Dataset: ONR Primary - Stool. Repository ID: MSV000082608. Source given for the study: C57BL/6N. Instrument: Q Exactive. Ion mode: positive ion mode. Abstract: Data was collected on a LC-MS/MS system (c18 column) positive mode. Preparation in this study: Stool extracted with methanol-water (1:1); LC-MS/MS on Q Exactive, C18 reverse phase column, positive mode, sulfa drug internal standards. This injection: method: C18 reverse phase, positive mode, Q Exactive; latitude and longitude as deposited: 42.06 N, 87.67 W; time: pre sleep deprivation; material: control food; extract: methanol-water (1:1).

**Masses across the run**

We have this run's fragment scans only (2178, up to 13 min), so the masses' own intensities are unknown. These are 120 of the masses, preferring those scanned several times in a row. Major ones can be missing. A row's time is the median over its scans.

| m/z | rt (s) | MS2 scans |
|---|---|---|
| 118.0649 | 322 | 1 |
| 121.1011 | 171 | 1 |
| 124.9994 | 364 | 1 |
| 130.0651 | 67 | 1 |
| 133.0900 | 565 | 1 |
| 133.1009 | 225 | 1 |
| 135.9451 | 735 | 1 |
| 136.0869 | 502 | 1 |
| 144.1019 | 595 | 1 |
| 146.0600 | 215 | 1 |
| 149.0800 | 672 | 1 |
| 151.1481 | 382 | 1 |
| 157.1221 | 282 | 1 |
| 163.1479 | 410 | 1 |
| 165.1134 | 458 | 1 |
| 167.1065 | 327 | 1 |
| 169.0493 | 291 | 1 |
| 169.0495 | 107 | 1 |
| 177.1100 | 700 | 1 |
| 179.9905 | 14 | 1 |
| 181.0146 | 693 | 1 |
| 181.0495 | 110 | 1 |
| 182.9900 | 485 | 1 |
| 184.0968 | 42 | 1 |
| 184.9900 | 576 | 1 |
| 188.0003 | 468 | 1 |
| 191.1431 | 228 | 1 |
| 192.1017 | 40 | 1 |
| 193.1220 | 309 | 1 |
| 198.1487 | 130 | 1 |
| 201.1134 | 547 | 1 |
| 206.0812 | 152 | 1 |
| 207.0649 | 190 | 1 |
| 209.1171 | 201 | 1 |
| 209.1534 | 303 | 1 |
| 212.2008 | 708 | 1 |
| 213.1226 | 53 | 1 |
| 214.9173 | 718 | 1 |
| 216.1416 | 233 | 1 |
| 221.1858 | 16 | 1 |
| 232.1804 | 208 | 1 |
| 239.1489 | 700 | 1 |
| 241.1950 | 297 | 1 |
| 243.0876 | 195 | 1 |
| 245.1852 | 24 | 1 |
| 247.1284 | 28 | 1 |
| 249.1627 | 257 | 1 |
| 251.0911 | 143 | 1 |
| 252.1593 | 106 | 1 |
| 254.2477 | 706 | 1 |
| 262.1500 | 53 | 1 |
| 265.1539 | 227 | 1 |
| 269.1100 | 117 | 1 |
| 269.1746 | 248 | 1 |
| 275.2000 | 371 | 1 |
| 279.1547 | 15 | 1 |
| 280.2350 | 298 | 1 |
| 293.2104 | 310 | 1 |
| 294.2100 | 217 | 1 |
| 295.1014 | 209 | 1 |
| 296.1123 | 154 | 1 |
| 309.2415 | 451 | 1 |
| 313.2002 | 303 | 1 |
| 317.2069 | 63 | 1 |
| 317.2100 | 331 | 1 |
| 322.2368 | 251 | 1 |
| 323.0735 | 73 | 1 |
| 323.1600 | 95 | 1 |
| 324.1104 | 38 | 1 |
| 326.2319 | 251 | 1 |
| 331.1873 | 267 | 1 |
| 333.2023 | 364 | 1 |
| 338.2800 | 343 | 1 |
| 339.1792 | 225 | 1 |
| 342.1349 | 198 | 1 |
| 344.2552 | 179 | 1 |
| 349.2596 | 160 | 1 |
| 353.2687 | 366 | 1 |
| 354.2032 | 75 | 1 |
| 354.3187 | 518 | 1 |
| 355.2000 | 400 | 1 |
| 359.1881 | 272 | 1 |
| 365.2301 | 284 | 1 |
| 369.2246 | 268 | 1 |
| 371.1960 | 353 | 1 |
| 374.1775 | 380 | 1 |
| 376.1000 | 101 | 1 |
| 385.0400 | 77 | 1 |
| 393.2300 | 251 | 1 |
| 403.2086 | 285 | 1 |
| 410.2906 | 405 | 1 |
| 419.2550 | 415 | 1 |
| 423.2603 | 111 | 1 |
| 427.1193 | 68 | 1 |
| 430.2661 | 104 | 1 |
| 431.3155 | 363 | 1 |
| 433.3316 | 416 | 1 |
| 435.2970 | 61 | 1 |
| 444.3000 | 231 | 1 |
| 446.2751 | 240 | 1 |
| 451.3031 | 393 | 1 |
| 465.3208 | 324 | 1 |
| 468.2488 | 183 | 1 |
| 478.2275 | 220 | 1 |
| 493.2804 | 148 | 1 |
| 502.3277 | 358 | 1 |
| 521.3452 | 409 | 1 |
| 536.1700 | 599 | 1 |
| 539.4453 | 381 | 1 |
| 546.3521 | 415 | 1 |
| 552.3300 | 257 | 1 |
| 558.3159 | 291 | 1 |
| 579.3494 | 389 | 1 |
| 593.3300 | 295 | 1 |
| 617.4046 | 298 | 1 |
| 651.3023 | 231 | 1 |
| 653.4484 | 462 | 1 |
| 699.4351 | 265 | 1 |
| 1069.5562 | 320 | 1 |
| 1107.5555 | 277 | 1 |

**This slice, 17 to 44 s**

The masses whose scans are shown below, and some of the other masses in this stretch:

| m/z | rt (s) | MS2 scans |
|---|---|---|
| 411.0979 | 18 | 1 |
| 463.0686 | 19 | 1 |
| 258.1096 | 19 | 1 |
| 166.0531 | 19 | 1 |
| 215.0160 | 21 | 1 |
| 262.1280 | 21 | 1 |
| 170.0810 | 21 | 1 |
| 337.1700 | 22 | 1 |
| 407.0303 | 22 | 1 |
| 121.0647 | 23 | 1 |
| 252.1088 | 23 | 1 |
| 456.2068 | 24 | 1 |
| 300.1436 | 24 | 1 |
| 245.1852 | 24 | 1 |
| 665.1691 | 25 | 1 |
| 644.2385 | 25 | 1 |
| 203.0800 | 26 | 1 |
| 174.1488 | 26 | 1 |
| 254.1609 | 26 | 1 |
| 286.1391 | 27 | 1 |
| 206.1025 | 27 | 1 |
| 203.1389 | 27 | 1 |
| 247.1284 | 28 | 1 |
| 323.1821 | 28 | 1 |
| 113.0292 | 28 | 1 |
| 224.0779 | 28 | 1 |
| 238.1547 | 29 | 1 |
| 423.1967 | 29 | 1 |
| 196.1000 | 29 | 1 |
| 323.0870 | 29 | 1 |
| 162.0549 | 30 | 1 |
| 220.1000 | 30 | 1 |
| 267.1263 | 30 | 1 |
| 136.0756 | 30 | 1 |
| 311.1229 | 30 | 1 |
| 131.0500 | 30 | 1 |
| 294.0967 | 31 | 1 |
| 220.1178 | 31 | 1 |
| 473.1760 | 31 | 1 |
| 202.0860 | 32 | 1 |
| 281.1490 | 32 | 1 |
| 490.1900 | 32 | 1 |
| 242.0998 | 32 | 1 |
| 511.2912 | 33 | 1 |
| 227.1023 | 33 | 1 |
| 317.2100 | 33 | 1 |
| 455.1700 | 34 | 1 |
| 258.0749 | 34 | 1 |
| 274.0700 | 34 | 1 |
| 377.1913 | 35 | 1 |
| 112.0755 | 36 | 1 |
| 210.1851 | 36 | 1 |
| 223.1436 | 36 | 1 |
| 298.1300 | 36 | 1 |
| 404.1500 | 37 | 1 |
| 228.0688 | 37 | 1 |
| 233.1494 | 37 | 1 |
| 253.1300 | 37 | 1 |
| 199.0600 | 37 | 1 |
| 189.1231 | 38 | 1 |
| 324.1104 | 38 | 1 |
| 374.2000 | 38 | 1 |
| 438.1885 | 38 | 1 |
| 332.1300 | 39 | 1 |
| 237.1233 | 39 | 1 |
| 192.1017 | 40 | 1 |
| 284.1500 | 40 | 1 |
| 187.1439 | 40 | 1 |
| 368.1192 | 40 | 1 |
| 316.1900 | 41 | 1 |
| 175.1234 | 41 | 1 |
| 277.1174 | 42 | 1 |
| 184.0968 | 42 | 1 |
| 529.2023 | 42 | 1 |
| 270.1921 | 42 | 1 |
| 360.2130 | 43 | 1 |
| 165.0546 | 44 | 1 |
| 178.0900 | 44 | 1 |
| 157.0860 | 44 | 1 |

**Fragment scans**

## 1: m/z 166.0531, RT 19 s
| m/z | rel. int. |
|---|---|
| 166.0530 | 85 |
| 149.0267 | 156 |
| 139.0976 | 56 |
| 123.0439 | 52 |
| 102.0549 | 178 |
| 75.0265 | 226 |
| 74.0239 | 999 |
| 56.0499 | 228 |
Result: [M+H]+ of Methionine sulfoxide (C5H11NO3S); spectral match. CS(=O)CCC(N)C(=O)O.
Annotated peaks: 166.0530 C5H12NO3S+ precursor; 149.0267 C5H9O3S+ (loss of NH3); 102.0549 C4H8NO2+ (*CCC(N)C(=O)O); 74.0239 C2H4NO2+ (loss of C3H8OS); 56.0499 C3H6N+ (loss of C2H6O3S)

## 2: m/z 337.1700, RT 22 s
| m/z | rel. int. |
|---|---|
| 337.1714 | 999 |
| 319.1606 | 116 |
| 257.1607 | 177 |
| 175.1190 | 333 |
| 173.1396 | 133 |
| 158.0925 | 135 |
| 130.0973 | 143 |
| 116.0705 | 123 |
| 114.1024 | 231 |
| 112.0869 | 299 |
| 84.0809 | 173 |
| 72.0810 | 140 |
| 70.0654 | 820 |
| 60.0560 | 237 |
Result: Likely formula C12H24N4O7 ([M+H]+, ion C12H25N4O7+). Estimated probability 0.99.
Annotated peaks: 337.1714 C12H25N4O7+ precursor; 319.1606 C12H23N4O6+ (loss of H2O); 257.1607 C11H21N4O3+ (loss of CH4O4); 175.1190 C6H15N4O2+ (loss of C6H10O5); 173.1396 C7H17N4O+ (loss of C5H8O6); 158.0925 C6H12N3O2+ (loss of C6H13NO5); 130.0973 C5H12N3O+; 116.0705 C5H10NO2+; 114.1024 C5H12N3+; 112.0869 C5H10N3+; 84.0809 C5H10N+; 72.0810 C4H10N+; 70.0654 C4H8N+
Structure candidates for C12H24N4O7 [M+H]+, most likely first: N2-Fructopyranosylarginine, N=C(N)NCCCC(NCC1(O)OCC(O)C(O)C1O)C(=O)O: 22%; NC(N)=NCCCC(NCC(=O)C(O)C(O)C(O)CO)C(=O)O: 9%; NC(N)=NCCCC(NC1C(O)OC(CO)C(O)C1O)C(=O)O: 5%; other: 64%

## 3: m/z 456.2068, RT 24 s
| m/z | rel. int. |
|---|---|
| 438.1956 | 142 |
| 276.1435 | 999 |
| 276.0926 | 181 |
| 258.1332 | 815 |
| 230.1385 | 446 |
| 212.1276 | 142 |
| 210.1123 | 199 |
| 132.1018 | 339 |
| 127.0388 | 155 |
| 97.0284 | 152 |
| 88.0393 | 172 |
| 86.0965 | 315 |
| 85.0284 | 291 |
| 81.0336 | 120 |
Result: Ion formula C18H34NO12+; adduct and structure open. Estimated probability 1.00.
Annotated peaks: 438.1956 C18H32NO11+ (loss of H2O); 276.1435 C12H22NO6+ (loss of C6H12O6); 276.0926 C7H18NO10+ (loss of C11H16O2); 258.1332 C12H20NO5+ (loss of C6H14O7); 230.1385 C11H20NO4+; 212.1276 C11H18NO3+; 210.1123 C11H16NO3+; 132.1018 C6H14NO2+; 127.0388 C6H7O3+; 97.0284 C5H5O2+; 88.0393 C3H6NO2+; 86.0965 C5H12N+; 85.0284 C4H5O2+; 81.0336 C5H5O+

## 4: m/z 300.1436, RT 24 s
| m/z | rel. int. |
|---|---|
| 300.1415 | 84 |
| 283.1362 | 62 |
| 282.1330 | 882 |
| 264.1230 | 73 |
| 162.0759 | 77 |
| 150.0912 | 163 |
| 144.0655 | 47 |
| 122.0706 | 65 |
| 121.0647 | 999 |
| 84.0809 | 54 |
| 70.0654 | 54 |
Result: Likely formula C14H21NO6 ([M+H]+, ion C14H22NO6+). Estimated probability 0.97.
Annotated peaks: 300.1415 C14H22NO6+ precursor; 282.1330 C14H20NO5+ (loss of H2O); 264.1230 C14H18NO4+ (loss of 2 H2O); 162.0759 C6H12NO4+ (loss of C8H10O2); 150.0912 C9H12NO+ (loss of C5H10O5); 144.0655 C6H10NO3+ (loss of C8H12O3); 121.0647 C8H9O+ (loss of C6H13NO5); 84.0809 C5H10N+; 70.0654 C4H8N+
Structure candidates for C14H21NO6 [M+H]+, most likely first: OCC1OC(O)(CNCCc2ccc(O)cc2)C(O)C1O (in silico): 7%; O=C(CNCCc1ccc(O)cc1)C(O)C(O)C(O)CO (in silico): 7%; other: 86%

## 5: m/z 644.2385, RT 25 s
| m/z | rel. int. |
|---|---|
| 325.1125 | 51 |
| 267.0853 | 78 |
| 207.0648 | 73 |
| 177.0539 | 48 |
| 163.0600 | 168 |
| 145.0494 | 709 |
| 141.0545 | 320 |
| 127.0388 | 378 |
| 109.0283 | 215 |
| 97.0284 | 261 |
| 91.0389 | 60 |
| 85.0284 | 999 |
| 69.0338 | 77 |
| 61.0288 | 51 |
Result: Ion formula C25H42NO18+; adduct and structure open. Estimated probability 1.00.
Annotated peaks: 325.1125 C12H21O10+; 267.0853 C13H15O6+; 207.0648 C11H11O4+; 177.0539 C10H9O3+; 163.0600 C6H11O5+; 145.0494 C6H9O4+; 141.0545 C7H9O3+; 127.0388 C6H7O3+; 109.0283 C6H5O2+; 97.0284 C5H5O2+; 91.0389 C3H7O3+; 85.0284 C4H5O2+; 69.0338 C4H5O+; 61.0288 C2H5O2+

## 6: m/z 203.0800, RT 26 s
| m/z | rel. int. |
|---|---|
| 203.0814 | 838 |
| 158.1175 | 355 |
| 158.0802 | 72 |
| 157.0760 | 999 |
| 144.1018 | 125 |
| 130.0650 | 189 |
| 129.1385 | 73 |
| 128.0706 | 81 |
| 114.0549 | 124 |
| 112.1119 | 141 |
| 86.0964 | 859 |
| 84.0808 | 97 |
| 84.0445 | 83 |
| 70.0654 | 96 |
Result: Small ions: 157.0760 C10H9N2+, 130.0650 C9H8N+, 128.0706 C6H10NO2+, 114.0549 C5H8NO2+, 84.0808 C5H10N+, 84.0445 C4H6NO+, 70.0654 C4H8N+. Often a marker: 130.0650 (indole methylene); isomers are possible.

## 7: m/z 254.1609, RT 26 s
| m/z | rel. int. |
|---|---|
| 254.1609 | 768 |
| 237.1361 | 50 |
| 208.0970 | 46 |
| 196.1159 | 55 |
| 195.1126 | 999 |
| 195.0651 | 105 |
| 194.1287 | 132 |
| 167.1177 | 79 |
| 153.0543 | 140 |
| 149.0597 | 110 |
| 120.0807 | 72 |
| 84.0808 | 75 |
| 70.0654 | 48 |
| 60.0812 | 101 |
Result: Best ion formula, uncertain: C11H20N5O2+. Estimated probability 0.58.
Annotated peaks: 254.1609 C11H20N5O2+ precursor; 195.1126 C10H15N2O2+ (loss of CH5N3); 194.1287 C10H16N3O+ (loss of CH4N2O); 167.1177 C9H15N2O+ (loss of C2H5N3O); 120.0807 C8H10N+ (loss of C3H10N4O2); 84.0808 C5H10N+ (loss of C6H10N4O2); 70.0654 C4H8N+ (loss of C7H12N4O2); 60.0812 C3H10N+ (loss of C8H10N4O2)
Structure candidates for C11H19N5O2 [M+H]+, most likely first: Verpacamide A, NC(N)=NCCCC1NC(=O)C2CCCN2C1=O: 39%; other: 61%

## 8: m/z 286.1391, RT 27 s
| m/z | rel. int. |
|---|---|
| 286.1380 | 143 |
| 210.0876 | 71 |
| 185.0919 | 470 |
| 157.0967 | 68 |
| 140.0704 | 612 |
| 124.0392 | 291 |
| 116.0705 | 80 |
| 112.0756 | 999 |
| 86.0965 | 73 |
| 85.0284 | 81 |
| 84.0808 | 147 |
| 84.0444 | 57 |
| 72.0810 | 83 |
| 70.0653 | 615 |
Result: Likely formula C12H19N3O5 ([M+H]+, ion C12H20N3O5+). Estimated probability 0.97.
Annotated peaks: 286.1380 C12H20N3O5+ precursor; 210.0876 C9H12N3O3+ (loss of C3H8O2); 185.0919 C8H13N2O3+ (loss of C4H7NO2); 157.0967 C7H13N2O2+ (loss of C5H7NO3); 140.0704 C7H10NO2+ (loss of C5H10N2O3); 124.0392 C6H6NO2+ (loss of C6H14N2O3); 116.0705 C5H10NO2+ (loss of C7H10N2O3); 112.0756 C6H10NO+ (loss of C6H10N2O4); 86.0965 C5H12N+; 85.0284 C4H5O2+; 84.0808 C5H10N+; 84.0444 C4H6NO+; 72.0810 C4H10N+; 70.0653 C4H8N+

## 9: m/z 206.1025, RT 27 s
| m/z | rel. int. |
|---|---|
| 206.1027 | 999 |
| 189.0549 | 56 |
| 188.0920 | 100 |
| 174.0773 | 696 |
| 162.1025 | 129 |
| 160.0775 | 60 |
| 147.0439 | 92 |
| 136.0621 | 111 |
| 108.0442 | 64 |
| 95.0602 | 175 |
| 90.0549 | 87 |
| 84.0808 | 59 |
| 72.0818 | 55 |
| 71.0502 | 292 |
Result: Best ion formula, uncertain: C8H16NO5+. A better scan would help confirm this.

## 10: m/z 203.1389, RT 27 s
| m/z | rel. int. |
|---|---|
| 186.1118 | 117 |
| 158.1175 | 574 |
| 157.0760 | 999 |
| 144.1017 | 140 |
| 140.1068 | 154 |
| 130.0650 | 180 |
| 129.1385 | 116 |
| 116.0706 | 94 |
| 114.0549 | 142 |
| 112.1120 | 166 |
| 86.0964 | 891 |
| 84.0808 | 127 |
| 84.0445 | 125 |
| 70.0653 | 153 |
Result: Likely formula C9H18N2O3 ([M+H]+, ion C9H19N2O3+). Estimated probability 0.91. Likely class: Carboxylic acids and derivatives.
Annotated peaks: 186.1118 C9H16NO3+ (loss of NH3); 158.1175 C8H16NO2+ (loss of CH3NO); 144.1017 C7H14NO2+ (loss of C2H5NO); 140.1068 C8H14NO+ (loss of CH5NO2); 129.1385 C7H17N2+ (loss of C2H2O3); 116.0706 C5H10NO2+ (loss of C4H9NO); 114.0549 C5H8NO2+ (loss of C4H11NO); 112.1120 C7H14N+ (loss of C2H5NO3); 86.0964 C5H12N+ (loss of C4H7NO3); 84.0808 C5H10N+ (loss of C4H9NO3); 84.0445 C4H6NO+ (loss of C5H13NO2); 70.0653 C4H8N+ (loss of C5H11NO3)
Structure candidates for C9H18N2O3 [M+H]+, most likely first: Leu-ala, CC(C)CC(N)C(=O)NC(C)C(=O)O: 20%; H-ile-ala-oh, CCC(C)C(N)C(=O)NC(C)C(=O)O: 6%; other: 74%

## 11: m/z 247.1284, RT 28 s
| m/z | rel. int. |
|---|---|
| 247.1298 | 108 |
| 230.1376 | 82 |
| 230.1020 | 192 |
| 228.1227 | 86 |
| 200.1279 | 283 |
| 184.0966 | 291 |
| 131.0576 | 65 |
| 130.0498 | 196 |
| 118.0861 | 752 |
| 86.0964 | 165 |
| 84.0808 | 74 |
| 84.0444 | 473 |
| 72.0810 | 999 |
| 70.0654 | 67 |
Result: [M+H]+ of C10H18N2O5; best candidate, uncertain: gamma-glutamylvaline, CC(C)C(NC(=O)CCC(N)C(=O)O)C(=O)O. Estimated probability 0.68. Likely class: Carboxylic acids and derivatives.
Annotated peaks: 247.1298 C10H19N2O5+ precursor; 230.1020 C10H16NO5+ (loss of NH3); 184.0966 C9H14NO3+ (loss of CH5NO2); 130.0498 C5H8NO3+ (loss of C5H11NO2); 118.0861 C5H12NO2+ (loss of C5H7NO3); 86.0964 C5H12N+ (loss of C5H7NO5); 84.0808 C5H10N+ (loss of C5H9NO5); 84.0444 C4H6NO+ (loss of C6H13NO4); 72.0810 C4H10N+ (loss of C6H9NO5); 70.0654 C4H8N+ (loss of C6H11NO5)
Structure candidates for C10H18N2O5 [M+H]+, most likely first: gamma-glutamylvaline, CC(C)C(NC(=O)CCC(N)C(=O)O)C(=O)O: 68%; 2-amino-5-[[(1S)-1-carboxybutyl]amino]-5-oxopentanoic acid, CCCC(NC(=O)CCC(N)C(=O)O)C(=O)O: 4%; other: 28%

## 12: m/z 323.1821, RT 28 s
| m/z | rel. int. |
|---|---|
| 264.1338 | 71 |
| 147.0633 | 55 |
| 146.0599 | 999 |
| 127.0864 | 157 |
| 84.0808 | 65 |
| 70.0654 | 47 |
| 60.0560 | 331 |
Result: Small ions: 127.0864 C6H11N2O+, 84.0808 C5H10N+. Ranked ion formulas (unconfirmed): C14H23N6O3+ 0.26.

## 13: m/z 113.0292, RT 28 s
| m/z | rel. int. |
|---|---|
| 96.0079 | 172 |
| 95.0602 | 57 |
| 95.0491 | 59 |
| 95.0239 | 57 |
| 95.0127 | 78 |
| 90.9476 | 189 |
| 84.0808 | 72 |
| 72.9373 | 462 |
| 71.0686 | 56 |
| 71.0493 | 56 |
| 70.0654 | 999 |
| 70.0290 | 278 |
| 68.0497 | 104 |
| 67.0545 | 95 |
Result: Small ions: 68.0497 C4H6N+, 67.0545 C5H7+.

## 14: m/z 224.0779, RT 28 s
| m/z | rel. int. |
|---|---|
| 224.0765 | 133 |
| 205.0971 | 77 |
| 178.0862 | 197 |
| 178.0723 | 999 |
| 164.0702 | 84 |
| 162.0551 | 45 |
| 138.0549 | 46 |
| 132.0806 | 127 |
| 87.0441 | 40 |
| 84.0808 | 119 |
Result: Tentatively N2-Carboxyethyl-guanine, O=C(O)CCNc1nc2nc[nH]c2c(=O)[nH]1 or a related isomer (C8H9N5O3, [M+H]+). A better scan would help confirm this. Estimated probability 0.55.
Annotated peaks: 224.0765 C8H10N5O3+ precursor; 178.0723 C7H8N5O+ (loss of CH2O2); 87.0441 C4H7O2+ (loss of C4H3N5O); 84.0808 C5H10N+ (loss of C3N4O3)

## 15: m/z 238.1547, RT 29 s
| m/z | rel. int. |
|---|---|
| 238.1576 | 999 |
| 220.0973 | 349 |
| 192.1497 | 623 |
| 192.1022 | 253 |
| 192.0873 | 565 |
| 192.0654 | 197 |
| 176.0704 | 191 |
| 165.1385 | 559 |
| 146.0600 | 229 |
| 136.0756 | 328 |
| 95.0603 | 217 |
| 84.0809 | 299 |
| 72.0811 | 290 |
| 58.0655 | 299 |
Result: Losses from the precursor: CH2O2 to 192.1497. Small ions: 165.1385 C10H17N2+, 136.0756 C8H10NO+, 95.0603 C5H7N2+, 84.0809 C5H10N+, 72.0811 C4H10N+, 58.0655 C3H8N+. Often a marker: 136.0756 (tyrosine immonium), 84.0809 (lysine or pipecolate immonium); isomers are possible.

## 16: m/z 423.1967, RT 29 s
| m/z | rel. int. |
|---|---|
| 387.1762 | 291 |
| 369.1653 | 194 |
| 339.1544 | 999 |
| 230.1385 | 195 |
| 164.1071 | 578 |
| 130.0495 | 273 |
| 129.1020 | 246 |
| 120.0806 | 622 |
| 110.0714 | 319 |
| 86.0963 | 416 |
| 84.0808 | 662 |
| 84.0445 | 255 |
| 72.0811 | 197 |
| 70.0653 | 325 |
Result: Likely formula C17H30N2O10 ([M+H]+, ion C17H31N2O10+). A better scan would help confirm this. Estimated probability 0.87.
Annotated peaks: 387.1762 C17H27N2O8+ (loss of 2 H2O); 369.1653 C17H25N2O7+ (loss of 3 H2O); 339.1544 C16H23N2O6+; 230.1385 C11H20NO4+ (loss of C6H11NO6); 164.1071 C10H14NO+; 130.0495 C5H8NO3+; 129.1020 C6H13N2O+; 120.0806 C8H10N+; 86.0963 C5H12N+; 84.0808 C5H10N+; 84.0445 C4H6NO+; 72.0811 C4H10N+; 70.0653 C4H8N+
Structure candidates for C17H30N2O10 [M+H]+, most likely first: N-Fructosyl isoleucylglutamate, CCC(C)C(NCC1(O)OCC(O)C(O)C1O)C(=O)NC(CCC(=O)O)C(=O)O: 11%; CC(C)CC(NCC(=O)C(O)C(O)C(O)CO)C(=O)NC(CCC(=O)O)C(=O)O (in silico): 8%; other: 81%

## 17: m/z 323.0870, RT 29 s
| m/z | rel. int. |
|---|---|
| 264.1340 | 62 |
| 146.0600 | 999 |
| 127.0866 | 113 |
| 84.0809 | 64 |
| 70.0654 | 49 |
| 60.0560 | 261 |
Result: Small ions: 127.0866 C6H11N2O+, 84.0809 C5H10N+.

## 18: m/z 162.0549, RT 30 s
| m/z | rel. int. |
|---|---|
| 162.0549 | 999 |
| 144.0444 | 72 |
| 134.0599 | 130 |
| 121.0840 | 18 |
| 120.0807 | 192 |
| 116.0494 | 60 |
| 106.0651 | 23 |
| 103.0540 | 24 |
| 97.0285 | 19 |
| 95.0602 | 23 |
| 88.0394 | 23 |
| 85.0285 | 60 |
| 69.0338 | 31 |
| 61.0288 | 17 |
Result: Ion formula C9H8NO2+; adduct and structure open. Estimated probability 1.00.
Annotated peaks: 162.0549 C9H8NO2+ precursor; 144.0444 C9H6NO+ (loss of H2O); 134.0599 C8H8NO+ (loss of CO); 116.0494 C8H6N+ (loss of CH2O2); 106.0651 C7H8N+ (loss of C2O2); 103.0540 C8H7+ (loss of CHNO2); 97.0285 C5H5O2+ (loss of C4H3N); 85.0285 C4H5O2+ (loss of C5H3N); 69.0338 C4H5O+ (loss of C5H3NO)
Structure candidates for C9H7NO2 [M+H]+, most likely first: 2,8-Quinolinediol, O=c1ccc2cccc(O)c2[nH]1: 8%; 7-Methylisatin, Cc1cccc2c1NC(=O)C2=O: 4%; other: 88%

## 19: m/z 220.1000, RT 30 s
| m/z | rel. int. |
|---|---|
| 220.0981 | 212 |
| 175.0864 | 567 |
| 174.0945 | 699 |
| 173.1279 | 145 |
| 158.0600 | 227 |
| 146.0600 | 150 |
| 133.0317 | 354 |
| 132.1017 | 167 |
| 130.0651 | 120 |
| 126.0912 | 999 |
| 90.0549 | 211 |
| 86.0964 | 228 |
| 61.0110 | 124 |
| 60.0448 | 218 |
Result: Likely formula C9H17NO3S ([M+H]+, ion C9H18NO3S+). Estimated probability 0.99.
Annotated peaks: 220.0981 C9H18NO3S+ precursor; 174.0945 C8H16NOS+ (loss of CH2O2); 133.0317 C5H9O2S+ (loss of C4H9NO); 132.1017 C6H14NO2+ (loss of C3H4OS); 130.0651 C9H8N+; 126.0912 C7H12NO+ (loss of C2H6O2S); 90.0549 C3H8NO2+ (loss of C6H10OS); 86.0964 C5H12N+ (loss of C4H6O3S); 61.0110 C2H5S+ (loss of C7H13NO3); 60.0448 C2H6NO+ (loss of C7H12O2S)

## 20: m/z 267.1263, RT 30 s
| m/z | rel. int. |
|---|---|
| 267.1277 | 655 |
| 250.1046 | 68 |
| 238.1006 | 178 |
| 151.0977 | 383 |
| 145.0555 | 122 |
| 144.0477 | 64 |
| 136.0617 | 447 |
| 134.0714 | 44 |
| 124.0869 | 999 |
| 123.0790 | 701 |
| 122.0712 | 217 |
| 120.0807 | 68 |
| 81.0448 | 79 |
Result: Best ion formula, uncertain: C12H19N4OS+. Estimated probability 0.83.
Annotated peaks: 267.1277 C12H19N4OS+ precursor; 238.1006 C11H16N3OS+ (loss of CH3N); 151.0977 C7H11N4+ (loss of C5H8OS); 144.0477 C6H10NOS+ (loss of C6H9N3); 134.0714 C7H8N3+ (loss of C5H11NOS); 124.0869 C6H10N3+ (loss of C6H9NOS); 123.0790 C6H9N3+•; 122.0712 C6H8N3+ (loss of C6H11NOS); 120.0807 C8H10N+ (loss of C4H9N3OS); 81.0448 C4H5N2+ (loss of C8H14N2OS)

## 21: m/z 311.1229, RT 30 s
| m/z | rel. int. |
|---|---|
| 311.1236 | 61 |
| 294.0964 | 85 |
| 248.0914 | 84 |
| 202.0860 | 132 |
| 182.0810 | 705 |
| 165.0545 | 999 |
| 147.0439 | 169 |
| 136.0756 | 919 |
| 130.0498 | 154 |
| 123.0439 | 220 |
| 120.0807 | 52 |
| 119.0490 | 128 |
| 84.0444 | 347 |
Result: Level 2: Glutamyltyrosine | C14H18N2O6 | [M+H]+ | NC(CCC(O)=NC(Cc1ccc(O)cc1)C(=O)O)C(=O)O.
Annotated peaks: 311.1236 C14H19N2O6+ precursor; 294.0964 C14H16NO6+ (loss of NH3); 248.0914 C13H14NO4+ (loss of CH5NO2); 202.0860 C12H12NO2+ (loss of C2H7NO4); 182.0810 C9H12NO3+ (loss of C5H7NO3); 165.0545 C9H9O3+ (*C(Cc1ccc(O)cc1)C(=O)O); 147.0439 C9H7O2+ (loss of C5H12N2O4); 136.0756 C8H10NO+ tyrosine immonium; 130.0498 C5H8NO3+ (loss of C9H11NO3); 123.0439 C7H7O2+ (loss of C7H12N2O4); 119.0490 C8H7O+ (loss of C6H12N2O5); 84.0444 C4H6NO+

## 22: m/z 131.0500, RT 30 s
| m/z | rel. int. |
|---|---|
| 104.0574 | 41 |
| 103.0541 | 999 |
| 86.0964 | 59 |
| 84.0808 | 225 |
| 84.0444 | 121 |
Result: Losses from the precursor: CO to 103.0541. Small ions: 103.0541 C8H7+, 84.0808 C5H10N+. Often a marker: 84.0808 (lysine or pipecolate immonium); isomers are possible.

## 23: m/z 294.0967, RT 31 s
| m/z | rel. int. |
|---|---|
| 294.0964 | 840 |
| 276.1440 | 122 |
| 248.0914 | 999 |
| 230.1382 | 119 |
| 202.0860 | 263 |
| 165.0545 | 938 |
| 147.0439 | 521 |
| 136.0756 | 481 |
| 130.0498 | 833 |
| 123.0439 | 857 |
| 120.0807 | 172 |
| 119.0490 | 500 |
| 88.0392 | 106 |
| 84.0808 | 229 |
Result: Comes out with scan 21, and together they fit one molecule, C14H18N2O6, as [M+H]+ there and [M+H-NH3]+ here. That would make the ion C14H16NO6+.
Annotated peaks: 294.0964 C14H16NO6+ precursor; 248.0914 C13H14NO4+ (loss of CH2O2); 202.0860 C12H12NO2+ (loss of C2H4O4); 165.0545 C9H9O3+ (loss of C5H7NO3); 147.0439 C9H7O2+ (loss of C5H9NO4); 136.0756 C8H10NO+ (loss of C6H6O5); 130.0498 C5H8NO3+ (loss of C9H8O3); 123.0439 C7H7O2+ (loss of C7H9NO4); 120.0807 C8H10N+ (loss of C6H6O6); 119.0490 C8H7O+ (loss of C6H9NO5); 88.0392 C3H6NO2+; 84.0808 C5H10N+

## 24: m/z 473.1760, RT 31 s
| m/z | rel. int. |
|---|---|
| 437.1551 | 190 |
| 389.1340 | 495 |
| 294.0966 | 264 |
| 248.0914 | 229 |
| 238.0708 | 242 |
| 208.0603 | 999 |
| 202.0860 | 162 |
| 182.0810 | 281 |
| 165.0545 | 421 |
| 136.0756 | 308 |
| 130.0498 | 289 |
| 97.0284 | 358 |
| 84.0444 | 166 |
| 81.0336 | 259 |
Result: Likely formula C20H28N2O11 ([M+H]+, ion C20H29N2O11+). Estimated probability 0.99.
Annotated peaks: 437.1551 C20H25N2O9+ (loss of 2 H2O); 389.1340 C19H21N2O7+; 294.0966 C14H16NO6+ (loss of C6H13NO5); 248.0914 C13H14NO4+; 238.0708 C11H12NO5+; 208.0603 C10H10NO4+; 202.0860 C12H12NO2+; 182.0810 C9H12NO3+; 165.0545 C9H9O3+; 136.0756 C8H10NO+; 130.0498 C5H8NO3+; 97.0284 C5H5O2+; 84.0444 C4H6NO+; 81.0336 C5H5O+
Structure candidates for C20H28N2O11 [M+H]+, most likely first: O=C(CCC(NCC(=O)C(O)C(O)C(O)CO)C(=O)O)NC(Cc1ccc(O)cc1)C(=O)O (in silico): 12%; other: 88%

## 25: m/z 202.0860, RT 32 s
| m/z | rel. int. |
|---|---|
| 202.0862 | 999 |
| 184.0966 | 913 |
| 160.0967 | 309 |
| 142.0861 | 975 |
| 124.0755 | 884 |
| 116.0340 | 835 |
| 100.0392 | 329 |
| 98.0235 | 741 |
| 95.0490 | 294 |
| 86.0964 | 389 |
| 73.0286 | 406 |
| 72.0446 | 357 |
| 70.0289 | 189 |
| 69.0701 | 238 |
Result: Best ion formula, uncertain: C12H12NO2+.

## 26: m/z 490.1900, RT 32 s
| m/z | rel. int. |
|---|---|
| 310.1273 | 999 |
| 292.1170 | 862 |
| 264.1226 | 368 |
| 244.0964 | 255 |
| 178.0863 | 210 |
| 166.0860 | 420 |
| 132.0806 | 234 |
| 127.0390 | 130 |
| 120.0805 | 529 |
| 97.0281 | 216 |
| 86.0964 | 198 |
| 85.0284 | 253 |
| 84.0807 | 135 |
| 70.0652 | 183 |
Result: Likely formula C21H31NO12 ([M+H]+, ion C21H32NO12+). Estimated probability 0.98.
Annotated peaks: 310.1273 C15H20NO6+ (loss of C6H12O6); 292.1170 C15H18NO5+ (loss of C6H14O7); 264.1226 C14H18NO4+; 244.0964 C14H14NO3+; 178.0863 C10H12NO2+; 166.0860 C9H12NO2+; 132.0806 C9H10N+; 127.0390 C6H7O3+; 120.0805 C8H10N+; 97.0281 C5H5O2+; 86.0964 C5H12N+; 85.0284 C4H5O2+; 84.0807 C5H10N+; 70.0652 C4H8N+
Structure candidates for C21H31NO12 [M+H]+, most likely first: O=C(O)C(Cc1ccccc1)NCC1(O)OCC(O)C(OC2OC(CO)C(O)C(O)C2O)C1O: 19%; O=C(O)C(Cc1ccccc1)NCC1(O)OC(CO)C(OC2OC(CO)C(O)C(O)C2O)C1O (in silico): 5%; other: 76%

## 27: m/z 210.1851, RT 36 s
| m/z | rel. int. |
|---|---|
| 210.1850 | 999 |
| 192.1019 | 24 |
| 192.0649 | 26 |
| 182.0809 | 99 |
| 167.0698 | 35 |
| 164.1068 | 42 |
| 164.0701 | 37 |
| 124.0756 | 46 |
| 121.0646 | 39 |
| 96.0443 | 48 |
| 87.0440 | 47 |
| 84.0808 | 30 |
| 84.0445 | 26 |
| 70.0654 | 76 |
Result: Best ion formula, uncertain: C13H24NO+.

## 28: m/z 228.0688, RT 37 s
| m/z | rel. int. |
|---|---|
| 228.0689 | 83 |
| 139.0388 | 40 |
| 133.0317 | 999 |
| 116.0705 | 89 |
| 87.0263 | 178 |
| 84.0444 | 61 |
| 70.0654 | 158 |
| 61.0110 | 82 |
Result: Best ion formula, uncertain: C10H14NO3S+. Estimated probability 0.70.
Annotated peaks: 228.0689 C10H14NO3S+ precursor; 139.0388 C7H7O3+ (loss of C3H7NS); 133.0317 C5H9O2S+ (loss of C5H5NO); 116.0705 C5H10NO2+ (loss of C5H4OS); 87.0263 C4H7S+ (loss of C6H7NO3); 84.0444 C4H6NO+ (loss of C6H8O2S); 70.0654 C4H8N+ (loss of C6H6O3S); 61.0110 C2H5S+ (loss of C8H9NO3)
Structure candidates for C10H14NO3S [M]+, most likely first: CSCCC(C(=O)O)[n+]1cccc(O)c1 (in silico): 17%; other: 83%

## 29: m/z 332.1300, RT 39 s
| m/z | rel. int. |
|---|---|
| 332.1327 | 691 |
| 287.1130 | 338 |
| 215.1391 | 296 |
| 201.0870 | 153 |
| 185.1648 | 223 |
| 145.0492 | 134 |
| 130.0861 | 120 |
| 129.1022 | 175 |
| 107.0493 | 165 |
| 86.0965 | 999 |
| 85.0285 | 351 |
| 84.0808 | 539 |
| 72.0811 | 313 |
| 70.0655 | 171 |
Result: Small ions: 130.0861 C6H12NO2+, 129.1022 C6H13N2O+, 107.0493 C7H7O+, 86.0965 C5H12N+, 85.0285 C4H5O2+, 84.0808 C5H10N+, 72.0811 C4H10N+, 70.0655 C4H8N+. Often a marker: 86.0965 (leucine or isoleucine immonium), 84.0808 (lysine or pipecolate immonium), 70.0655 (proline immonium); isomers are possible.

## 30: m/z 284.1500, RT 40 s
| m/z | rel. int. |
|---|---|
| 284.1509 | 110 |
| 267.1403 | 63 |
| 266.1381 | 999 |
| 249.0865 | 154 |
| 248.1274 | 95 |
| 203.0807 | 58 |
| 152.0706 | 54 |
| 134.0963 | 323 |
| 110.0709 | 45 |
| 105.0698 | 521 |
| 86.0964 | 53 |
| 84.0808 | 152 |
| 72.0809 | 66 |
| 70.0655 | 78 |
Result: Level 3: related to the [M+H]+ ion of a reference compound, OCC(O)C(O)C(O)C(CO)NCCc1ccccc1, with -H2 (-2.0157 Da). (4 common, 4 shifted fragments) Formula C14H21NO5, [M+H]+. Treat the relationship as a lead only.
Annotated peaks: 284.1509 C14H22NO5+ precursor; 266.1381 C14H20NO4+ (loss of H2O); 248.1274 C14H18NO3+ (loss of 2 H2O); 134.0963 C9H12N+ (loss of C5H10O5); 105.0698 C8H9+ (loss of C6H13NO5)

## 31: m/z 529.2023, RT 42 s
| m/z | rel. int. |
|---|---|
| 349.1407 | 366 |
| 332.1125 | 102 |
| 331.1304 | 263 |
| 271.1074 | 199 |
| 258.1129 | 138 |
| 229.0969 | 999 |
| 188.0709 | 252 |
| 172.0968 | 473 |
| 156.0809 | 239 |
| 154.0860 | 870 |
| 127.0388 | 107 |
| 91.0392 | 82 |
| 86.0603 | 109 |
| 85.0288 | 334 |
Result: Likely formula C23H32N2O12 ([M+H]+, ion C23H33N2O12+). Estimated probability 0.97.
Annotated peaks: 332.1125 C17H18NO6+ (loss of C6H15NO6); 271.1074 C15H15N2O3+; 258.1129 C15H16NO3+; 229.0969 C13H13N2O2+; 188.0709 C11H10NO2+; 172.0968 C8H14NO3+; 156.0809 C11H10N+; 154.0860 C8H12NO2+; 127.0388 C6H7O3+; 91.0392 C3H7O3+; 86.0603 C4H8NO+; 85.0288 C4H5O2+

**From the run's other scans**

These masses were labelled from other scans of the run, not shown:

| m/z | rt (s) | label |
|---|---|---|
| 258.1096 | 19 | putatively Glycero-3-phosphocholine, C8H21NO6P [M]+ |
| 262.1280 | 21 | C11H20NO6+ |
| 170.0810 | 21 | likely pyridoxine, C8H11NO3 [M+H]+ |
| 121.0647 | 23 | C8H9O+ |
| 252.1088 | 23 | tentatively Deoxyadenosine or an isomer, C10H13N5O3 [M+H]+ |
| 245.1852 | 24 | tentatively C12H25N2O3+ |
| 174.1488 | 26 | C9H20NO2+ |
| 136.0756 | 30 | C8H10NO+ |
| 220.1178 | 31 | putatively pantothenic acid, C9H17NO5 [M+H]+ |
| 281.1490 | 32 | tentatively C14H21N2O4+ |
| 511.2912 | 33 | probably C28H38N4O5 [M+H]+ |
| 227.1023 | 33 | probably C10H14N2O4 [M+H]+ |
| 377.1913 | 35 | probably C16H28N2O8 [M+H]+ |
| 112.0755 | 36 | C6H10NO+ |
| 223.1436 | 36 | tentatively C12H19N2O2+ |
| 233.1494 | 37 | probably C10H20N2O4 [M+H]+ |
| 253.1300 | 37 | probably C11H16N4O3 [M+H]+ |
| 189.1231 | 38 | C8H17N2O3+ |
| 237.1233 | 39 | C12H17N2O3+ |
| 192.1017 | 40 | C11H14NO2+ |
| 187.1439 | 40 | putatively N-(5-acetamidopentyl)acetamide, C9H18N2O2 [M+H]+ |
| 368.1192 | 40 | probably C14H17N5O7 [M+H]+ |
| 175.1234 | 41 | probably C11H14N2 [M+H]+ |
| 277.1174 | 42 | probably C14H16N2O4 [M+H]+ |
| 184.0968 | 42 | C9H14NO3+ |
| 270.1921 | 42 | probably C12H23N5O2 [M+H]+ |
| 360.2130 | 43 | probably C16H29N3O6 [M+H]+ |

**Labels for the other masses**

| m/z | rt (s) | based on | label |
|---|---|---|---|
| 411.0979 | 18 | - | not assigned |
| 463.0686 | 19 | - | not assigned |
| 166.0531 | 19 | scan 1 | putatively Methionine sulfoxide, C5H11NO3S [M+H]+ |
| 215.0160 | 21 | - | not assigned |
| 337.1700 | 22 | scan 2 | probably C12H24N4O7 [M+H]+ |
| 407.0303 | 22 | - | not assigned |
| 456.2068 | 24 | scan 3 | C18H34NO12+ |
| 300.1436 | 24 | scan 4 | probably C14H21NO6 [M+H]+ |
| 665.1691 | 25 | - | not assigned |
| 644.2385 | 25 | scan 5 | C25H42NO18+ |
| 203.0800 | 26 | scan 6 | not assigned |
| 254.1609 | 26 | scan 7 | tentatively C11H20N5O2+ |
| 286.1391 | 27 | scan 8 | probably C12H19N3O5 [M+H]+ |
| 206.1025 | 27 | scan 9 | tentatively C8H16NO5+ |
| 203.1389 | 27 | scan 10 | probably C9H18N2O3 [M+H]+ |
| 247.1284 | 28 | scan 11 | tentatively gamma-glutamylvaline, C10H18N2O5 [M+H]+ |
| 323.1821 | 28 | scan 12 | not assigned |
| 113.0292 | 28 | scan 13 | not assigned |
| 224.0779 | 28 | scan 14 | tentatively N2-Carboxyethyl-guanine or an isomer, C8H9N5O3 [M+H]+ |
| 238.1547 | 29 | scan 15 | not assigned |
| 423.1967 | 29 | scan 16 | probably C17H30N2O10 [M+H]+ |
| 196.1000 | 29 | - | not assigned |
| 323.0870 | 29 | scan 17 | not assigned |
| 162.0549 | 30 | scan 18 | C9H8NO2+ |
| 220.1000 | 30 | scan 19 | probably C9H17NO3S [M+H]+ |
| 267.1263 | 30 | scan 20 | tentatively C12H19N4OS+ |
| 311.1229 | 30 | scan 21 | putatively Glutamyltyrosine, C14H18N2O6 [M+H]+ |
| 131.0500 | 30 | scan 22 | not assigned |
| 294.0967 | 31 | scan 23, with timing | probably [M+H-NH3]+ of the molecule that gives 311.1229 (putatively Glutamyltyrosine) |
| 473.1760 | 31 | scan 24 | probably C20H28N2O11 [M+H]+ |
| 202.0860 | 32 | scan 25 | tentatively C12H12NO2+ |
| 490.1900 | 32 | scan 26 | probably C21H31NO12 [M+H]+ |
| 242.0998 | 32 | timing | probably [M+Na]+ of the molecule that gives 220.1178 (putatively pantothenic acid) |
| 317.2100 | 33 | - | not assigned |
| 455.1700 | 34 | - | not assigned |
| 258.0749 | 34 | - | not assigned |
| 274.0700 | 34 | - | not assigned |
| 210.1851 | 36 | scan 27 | tentatively C13H24NO+ |
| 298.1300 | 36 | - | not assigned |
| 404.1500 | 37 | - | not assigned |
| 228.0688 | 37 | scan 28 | tentatively C10H14NO3S+ |
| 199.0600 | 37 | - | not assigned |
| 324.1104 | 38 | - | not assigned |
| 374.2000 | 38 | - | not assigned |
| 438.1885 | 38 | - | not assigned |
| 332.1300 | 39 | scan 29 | not assigned |
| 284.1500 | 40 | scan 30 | probably C14H21NO5 [M+H]+ |
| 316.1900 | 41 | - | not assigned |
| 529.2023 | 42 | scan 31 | probably C23H32N2O12 [M+H]+ |
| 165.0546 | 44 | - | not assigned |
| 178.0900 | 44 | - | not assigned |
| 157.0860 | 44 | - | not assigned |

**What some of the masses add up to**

- At 30 s, 2 masses probably come from one molecule, putatively Glutamyltyrosine (C14H18N2O6): 311.1229 [M+H]+ and 294.0967 [M+H-NH3]+.
- At 31 s, 2 masses probably come from one molecule, putatively pantothenic acid (C9H17NO5): 220.1178 [M+H]+ and 242.0998 [M+Na]+.